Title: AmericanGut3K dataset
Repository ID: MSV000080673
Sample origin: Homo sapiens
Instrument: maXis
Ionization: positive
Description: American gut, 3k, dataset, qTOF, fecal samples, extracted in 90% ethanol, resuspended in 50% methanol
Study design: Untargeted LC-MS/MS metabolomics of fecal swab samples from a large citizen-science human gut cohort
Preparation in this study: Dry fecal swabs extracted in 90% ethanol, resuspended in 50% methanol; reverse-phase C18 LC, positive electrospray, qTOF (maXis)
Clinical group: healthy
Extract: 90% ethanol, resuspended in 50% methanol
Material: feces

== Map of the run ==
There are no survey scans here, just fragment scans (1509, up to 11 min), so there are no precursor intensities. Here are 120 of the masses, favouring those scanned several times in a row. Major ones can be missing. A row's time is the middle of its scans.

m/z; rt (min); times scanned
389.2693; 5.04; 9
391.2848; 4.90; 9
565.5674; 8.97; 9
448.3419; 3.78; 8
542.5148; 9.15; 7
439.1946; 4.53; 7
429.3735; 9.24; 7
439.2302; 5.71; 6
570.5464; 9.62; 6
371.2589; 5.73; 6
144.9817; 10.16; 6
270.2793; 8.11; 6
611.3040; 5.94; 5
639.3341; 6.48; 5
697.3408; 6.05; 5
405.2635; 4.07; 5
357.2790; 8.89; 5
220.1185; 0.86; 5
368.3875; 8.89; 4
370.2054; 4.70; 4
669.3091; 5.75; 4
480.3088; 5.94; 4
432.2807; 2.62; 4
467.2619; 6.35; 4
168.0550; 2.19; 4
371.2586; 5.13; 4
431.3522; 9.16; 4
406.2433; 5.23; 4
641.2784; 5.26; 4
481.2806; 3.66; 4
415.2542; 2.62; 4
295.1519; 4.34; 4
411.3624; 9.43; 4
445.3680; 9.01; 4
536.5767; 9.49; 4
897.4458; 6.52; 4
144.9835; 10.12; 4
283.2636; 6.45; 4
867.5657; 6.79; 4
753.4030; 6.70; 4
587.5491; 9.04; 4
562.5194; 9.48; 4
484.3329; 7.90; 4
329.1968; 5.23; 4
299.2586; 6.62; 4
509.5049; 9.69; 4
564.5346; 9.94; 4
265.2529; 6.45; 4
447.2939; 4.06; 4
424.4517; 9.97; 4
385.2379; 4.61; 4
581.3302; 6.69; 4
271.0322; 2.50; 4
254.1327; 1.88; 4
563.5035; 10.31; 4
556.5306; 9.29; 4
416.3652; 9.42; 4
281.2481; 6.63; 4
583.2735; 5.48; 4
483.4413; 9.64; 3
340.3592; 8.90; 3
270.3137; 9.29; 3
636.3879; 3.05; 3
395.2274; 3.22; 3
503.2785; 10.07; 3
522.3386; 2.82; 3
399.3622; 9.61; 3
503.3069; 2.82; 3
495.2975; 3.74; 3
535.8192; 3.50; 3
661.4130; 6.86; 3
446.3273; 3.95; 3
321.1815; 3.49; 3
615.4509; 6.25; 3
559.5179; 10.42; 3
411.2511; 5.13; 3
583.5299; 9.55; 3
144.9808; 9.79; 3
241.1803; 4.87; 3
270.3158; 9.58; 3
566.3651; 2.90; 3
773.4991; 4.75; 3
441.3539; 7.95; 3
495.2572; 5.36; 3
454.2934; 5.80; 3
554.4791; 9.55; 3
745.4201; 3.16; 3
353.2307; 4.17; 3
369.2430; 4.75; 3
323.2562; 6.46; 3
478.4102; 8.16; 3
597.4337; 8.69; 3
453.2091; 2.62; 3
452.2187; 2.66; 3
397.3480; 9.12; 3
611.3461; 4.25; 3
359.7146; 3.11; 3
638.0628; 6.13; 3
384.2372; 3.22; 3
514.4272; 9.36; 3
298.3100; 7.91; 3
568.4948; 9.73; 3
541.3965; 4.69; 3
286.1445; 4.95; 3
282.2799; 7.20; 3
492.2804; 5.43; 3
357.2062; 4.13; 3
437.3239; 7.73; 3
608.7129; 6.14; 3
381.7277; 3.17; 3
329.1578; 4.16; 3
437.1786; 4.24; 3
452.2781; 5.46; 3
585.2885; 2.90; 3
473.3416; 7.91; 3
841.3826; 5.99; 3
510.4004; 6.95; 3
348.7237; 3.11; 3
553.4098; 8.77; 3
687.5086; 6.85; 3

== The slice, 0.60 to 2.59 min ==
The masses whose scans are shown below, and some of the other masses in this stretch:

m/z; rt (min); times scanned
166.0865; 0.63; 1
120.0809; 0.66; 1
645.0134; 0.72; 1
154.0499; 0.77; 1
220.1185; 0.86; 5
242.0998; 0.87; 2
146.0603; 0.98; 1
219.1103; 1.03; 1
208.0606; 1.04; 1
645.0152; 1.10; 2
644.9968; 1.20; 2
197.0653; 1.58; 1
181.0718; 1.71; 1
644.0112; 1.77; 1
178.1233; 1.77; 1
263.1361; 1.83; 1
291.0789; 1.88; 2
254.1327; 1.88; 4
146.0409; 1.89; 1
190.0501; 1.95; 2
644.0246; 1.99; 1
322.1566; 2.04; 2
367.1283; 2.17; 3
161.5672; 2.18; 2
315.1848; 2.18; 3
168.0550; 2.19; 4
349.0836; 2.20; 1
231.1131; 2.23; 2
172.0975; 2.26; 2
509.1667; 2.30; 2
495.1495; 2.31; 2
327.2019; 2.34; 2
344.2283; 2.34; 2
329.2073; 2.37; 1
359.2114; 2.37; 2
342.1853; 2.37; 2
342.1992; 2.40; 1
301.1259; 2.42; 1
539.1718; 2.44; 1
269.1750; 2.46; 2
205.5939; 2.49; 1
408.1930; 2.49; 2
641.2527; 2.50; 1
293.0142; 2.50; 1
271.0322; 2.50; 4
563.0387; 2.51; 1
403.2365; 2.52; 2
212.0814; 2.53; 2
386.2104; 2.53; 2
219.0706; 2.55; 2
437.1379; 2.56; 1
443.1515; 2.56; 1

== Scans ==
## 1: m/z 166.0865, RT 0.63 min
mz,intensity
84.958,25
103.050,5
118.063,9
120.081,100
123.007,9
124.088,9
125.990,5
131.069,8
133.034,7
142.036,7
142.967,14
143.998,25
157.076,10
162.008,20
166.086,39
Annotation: Likely Phenylalanine, NC(Cc1ccccc1)C(=O)O (C9H11NO2, [M+H]+). Class: Carboxylic acids and derivatives. A better scan would help confirm this.
Candidates for C9H11NO2 [M+H]+, with the chance of each: Phenylalanine, NC(Cc1ccccc1)C(=O)O, p=0.89; none of these, p=0.11
Fragment ions: m/z 120.081 C8H10N+ phenylalanine immonium; m/z 166.086 C9H12NO2+ precursor

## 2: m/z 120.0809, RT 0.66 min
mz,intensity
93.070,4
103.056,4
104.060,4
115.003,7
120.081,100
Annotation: Ion formula C8H10N+; adduct and structure open.

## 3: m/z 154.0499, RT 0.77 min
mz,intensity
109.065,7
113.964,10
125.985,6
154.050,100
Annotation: Tentative composition C7H8NO3+.

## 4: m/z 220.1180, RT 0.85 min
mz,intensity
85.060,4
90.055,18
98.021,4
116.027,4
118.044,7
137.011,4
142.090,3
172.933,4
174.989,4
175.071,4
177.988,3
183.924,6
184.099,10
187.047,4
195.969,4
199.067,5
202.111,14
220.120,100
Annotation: Small ions: 90.055 C3H8NO2+. No formula scored well. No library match.

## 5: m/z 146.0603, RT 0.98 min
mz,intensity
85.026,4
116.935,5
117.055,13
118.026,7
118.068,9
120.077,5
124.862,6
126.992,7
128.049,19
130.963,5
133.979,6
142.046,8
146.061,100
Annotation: Ion formula C9H8NO+; adduct and structure open.

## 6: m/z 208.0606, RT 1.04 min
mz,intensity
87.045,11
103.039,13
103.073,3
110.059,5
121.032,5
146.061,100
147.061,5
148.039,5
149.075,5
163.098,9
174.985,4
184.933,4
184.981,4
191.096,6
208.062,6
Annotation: Tentative composition C10H10NO4+.
Fragment ions: m/z 103.039 C4H7O3+; m/z 146.061 C9H8NO+ loss of CH2O3; m/z 148.039 C8H6NO2+ loss of C2H4O2; m/z 208.062 C10H10NO4+ precursor

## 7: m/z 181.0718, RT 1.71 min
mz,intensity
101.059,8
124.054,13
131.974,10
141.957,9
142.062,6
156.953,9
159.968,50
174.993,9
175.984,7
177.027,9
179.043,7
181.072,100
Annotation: Ion formula C7H9N4O2+; adduct and structure open. A better scan would help confirm this.

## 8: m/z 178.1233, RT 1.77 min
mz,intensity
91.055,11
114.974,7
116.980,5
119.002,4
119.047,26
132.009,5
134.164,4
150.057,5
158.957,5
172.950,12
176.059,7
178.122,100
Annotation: Ion formula C11H16NO+; adduct and structure open. A better scan would help confirm this.

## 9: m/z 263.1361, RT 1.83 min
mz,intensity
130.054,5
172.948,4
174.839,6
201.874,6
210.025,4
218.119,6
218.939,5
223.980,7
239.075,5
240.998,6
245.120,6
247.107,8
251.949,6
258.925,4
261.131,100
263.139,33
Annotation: Tentative composition C12H20N2NaO3+. Another ion of the same compound would help confirm this.

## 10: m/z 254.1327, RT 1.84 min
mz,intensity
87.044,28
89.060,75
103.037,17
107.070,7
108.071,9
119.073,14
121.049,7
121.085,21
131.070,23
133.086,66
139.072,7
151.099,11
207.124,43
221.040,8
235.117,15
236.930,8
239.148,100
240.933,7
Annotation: Likely magnesium adduct ion: MgC8H21N3O3Na+.

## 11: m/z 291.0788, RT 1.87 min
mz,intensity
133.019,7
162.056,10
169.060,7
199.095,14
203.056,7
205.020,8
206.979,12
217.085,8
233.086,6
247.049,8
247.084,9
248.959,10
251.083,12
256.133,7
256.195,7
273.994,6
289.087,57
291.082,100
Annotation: No formula scored well. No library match.

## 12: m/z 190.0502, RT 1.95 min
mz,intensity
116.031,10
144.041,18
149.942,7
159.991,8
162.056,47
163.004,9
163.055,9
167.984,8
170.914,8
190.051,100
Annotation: Ion formula C10H8NO3+; adduct and structure open. A better scan would help confirm this.

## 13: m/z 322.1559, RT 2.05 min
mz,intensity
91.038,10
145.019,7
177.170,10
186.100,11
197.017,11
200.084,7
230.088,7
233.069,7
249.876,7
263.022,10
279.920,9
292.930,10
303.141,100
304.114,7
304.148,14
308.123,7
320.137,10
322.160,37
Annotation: Tentative composition C19H20N3O2+. A better scan would help confirm this.

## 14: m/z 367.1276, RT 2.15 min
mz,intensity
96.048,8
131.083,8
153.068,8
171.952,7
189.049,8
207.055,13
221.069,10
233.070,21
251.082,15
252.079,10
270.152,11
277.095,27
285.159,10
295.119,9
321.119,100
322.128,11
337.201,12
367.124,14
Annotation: Tentative composition C20H19N2O5+. A better scan would help confirm this.

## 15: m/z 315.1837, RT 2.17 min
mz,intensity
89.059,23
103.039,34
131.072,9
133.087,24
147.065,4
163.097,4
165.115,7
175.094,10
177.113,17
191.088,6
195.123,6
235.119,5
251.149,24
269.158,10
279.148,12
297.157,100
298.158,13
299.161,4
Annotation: Likely magnesium adduct ion: MgC15H31O3S+.

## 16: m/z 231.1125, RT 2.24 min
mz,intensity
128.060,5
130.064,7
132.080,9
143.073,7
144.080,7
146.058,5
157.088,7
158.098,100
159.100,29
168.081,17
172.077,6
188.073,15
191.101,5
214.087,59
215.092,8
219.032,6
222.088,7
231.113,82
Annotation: Ion formula C13H15N2O2+; adduct and structure open. A better scan would help confirm this.

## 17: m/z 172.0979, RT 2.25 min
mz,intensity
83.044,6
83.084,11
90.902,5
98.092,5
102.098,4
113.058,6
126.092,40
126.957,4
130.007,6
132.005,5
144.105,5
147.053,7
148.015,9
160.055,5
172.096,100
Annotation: Ion formula C8H14NO3+; adduct and structure open. A better scan would help confirm this.

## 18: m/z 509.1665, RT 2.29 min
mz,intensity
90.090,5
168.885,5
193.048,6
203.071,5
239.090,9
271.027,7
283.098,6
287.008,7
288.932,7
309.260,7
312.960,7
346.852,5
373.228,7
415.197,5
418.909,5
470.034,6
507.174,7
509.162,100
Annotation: Tentative composition C22H30NaO12+. A better scan would help confirm this.

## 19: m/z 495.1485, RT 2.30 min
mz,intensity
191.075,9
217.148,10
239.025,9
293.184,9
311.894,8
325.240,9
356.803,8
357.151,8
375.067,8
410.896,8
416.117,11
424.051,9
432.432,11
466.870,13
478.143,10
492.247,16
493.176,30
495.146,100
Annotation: Tentative composition C19H28KN4O9+. Another ion of the same compound would help confirm this.

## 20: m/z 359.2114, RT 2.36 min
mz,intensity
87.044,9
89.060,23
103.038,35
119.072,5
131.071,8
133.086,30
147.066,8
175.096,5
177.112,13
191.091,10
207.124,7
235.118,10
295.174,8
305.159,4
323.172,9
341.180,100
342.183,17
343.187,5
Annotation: Likely magnesium adduct ion: MgC17H35O4S+.

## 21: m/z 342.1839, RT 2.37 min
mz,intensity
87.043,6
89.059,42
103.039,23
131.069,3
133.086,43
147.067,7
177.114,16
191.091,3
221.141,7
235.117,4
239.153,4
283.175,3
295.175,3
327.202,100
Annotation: Likely magnesium adduct ion: MgC18H28N3S+.

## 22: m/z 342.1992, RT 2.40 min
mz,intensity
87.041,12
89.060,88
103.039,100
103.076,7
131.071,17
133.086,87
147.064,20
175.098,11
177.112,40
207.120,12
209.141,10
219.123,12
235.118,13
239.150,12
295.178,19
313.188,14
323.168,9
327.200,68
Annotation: Small ions: 131.071 C6H11O3+, 103.039 C4H7O3+, 89.060 C4H9O2+. Commonly read as 89.060 (polyethylene glycol unit), though other structures fit. No formula scored well. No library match.

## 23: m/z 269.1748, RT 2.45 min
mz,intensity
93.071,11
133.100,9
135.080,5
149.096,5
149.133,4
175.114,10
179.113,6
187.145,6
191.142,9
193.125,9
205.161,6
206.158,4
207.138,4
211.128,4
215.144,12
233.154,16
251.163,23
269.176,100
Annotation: Ion formula C15H25O4+; adduct and structure open. A better scan would help confirm this.

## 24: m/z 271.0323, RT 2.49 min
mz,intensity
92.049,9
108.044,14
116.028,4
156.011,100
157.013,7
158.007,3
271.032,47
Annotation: sulfamethizole, C9H10N4O2S2, [M+H]+, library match (level 2). SMILES Cc1nnc(NS(=O)(=O)c2ccc(N)cc2)s1. Class: Benzenoids > Benzene and substituted derivatives.
Fragment ions: m/z 92.049 C6H6N+; m/z 108.044 C6H6NO+; m/z 116.028 C3H6N3S+; m/z 156.011 C6H6NO2S+; m/z 271.032 C9H11N4O2S2+ precursor

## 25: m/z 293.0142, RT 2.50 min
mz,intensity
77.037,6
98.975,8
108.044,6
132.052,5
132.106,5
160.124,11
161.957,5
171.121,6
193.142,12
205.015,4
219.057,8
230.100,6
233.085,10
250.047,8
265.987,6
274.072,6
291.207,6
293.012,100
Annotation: Appears at about the same time as scan 24, and together they fit one molecule, C9H10N4O2S2, as [M+H]+ there and [M+Na]+ here. The ion is then C9H10N4NaO2S2+.

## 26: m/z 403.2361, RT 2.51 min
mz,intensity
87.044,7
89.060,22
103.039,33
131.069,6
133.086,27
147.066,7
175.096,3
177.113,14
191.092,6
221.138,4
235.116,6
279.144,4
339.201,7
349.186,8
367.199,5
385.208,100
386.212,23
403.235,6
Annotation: Likely magnesium adduct ion: MgC14H36N4O6Na+.

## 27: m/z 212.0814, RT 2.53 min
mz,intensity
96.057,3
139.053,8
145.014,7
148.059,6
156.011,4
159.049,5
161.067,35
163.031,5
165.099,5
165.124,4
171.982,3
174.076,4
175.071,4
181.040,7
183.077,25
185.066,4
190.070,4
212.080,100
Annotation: Losses from the precursor: CH5N to 181.040. No formula scored well. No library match.

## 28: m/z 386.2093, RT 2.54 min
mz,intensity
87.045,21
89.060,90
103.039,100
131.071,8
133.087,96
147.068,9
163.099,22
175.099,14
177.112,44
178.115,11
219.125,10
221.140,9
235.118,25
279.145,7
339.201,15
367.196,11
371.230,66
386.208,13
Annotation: Likely magnesium adduct ion: MgC13H34N2O9+.

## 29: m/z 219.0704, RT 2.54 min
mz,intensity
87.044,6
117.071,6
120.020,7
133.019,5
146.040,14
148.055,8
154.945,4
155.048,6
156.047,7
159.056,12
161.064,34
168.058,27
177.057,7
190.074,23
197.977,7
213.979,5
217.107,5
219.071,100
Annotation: Small ions: 117.071 C9H9+. No formula scored well. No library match.

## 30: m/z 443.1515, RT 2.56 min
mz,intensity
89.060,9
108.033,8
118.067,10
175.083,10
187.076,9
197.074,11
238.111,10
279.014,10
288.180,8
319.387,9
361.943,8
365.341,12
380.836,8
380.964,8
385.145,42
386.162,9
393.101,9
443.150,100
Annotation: Small ions: 89.060 C4H9O2+. Commonly read as 89.060 (polyethylene glycol unit), though other structures fit. No formula scored well. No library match.

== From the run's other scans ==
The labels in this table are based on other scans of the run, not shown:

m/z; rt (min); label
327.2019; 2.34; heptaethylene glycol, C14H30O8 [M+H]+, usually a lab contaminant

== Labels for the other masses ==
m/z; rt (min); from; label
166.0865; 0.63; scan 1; likely Phenylalanine, C9H11NO2 [M+H]+
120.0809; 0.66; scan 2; probably C8H10N+
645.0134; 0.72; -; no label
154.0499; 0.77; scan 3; tentatively C7H8NO3+
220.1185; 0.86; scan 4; no label
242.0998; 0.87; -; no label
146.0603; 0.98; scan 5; probably C9H8NO+
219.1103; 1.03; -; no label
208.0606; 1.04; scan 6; tentatively C10H10NO4+
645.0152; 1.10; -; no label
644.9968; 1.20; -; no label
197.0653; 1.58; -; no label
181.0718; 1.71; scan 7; probably C7H9N4O2+
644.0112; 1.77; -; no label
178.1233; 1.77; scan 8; probably C11H16NO+
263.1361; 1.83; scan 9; tentatively C12H20N2NaO3+
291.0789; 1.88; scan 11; no label
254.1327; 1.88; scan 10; probably a magnesium adduct ion
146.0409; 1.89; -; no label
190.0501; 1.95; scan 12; probably C10H8NO3+
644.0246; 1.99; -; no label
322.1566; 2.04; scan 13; tentatively C19H20N3O2+
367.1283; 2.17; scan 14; tentatively C20H19N2O5+
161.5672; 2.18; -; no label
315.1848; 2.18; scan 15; probably a magnesium adduct ion, in a PEG-type series, so probably a contaminant
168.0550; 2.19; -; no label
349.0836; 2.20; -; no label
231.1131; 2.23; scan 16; probably C13H15N2O2+
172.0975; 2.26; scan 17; probably C8H14NO3+
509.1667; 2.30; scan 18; tentatively C22H30NaO12+
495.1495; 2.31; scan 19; tentatively C19H28KN4O9+
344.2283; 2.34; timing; probably [M+NH4]+ of the molecule that gives 327.2019 (heptaethylene glycol), usually a lab contaminant
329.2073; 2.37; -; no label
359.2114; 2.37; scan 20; probably a magnesium adduct ion, in a PEG-type series, so probably a contaminant
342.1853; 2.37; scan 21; probably a magnesium adduct ion
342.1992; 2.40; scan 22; no label
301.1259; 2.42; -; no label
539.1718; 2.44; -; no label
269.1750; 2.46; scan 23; probably C15H25O4+
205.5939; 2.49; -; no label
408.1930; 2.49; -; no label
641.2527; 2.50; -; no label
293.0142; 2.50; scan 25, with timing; probably [M+Na]+ of the molecule that gives 271.0322 (putatively sulfamethizole), often an added standard
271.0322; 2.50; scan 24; putatively sulfamethizole, C9H10N4O2S2 [M+H]+, often an added standard
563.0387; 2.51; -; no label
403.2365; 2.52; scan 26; probably a magnesium adduct ion, in a PEG-type series, so probably a contaminant
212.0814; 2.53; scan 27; no label
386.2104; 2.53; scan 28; probably a magnesium adduct ion
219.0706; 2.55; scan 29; no label
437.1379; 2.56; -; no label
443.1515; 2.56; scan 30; no label

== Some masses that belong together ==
- At 2.34 min, 2 masses probably come from one molecule, heptaethylene glycol (C14H30O8), usually a lab contaminant: 327.2019 [M+H]+ and 344.2283 [M+NH4]+.
- At 2.50 min, 2 masses probably come from one molecule, putatively sulfamethizole (C9H10N4O2S2), often an added standard: 271.0322 [M+H]+ and 293.0142 [M+Na]+.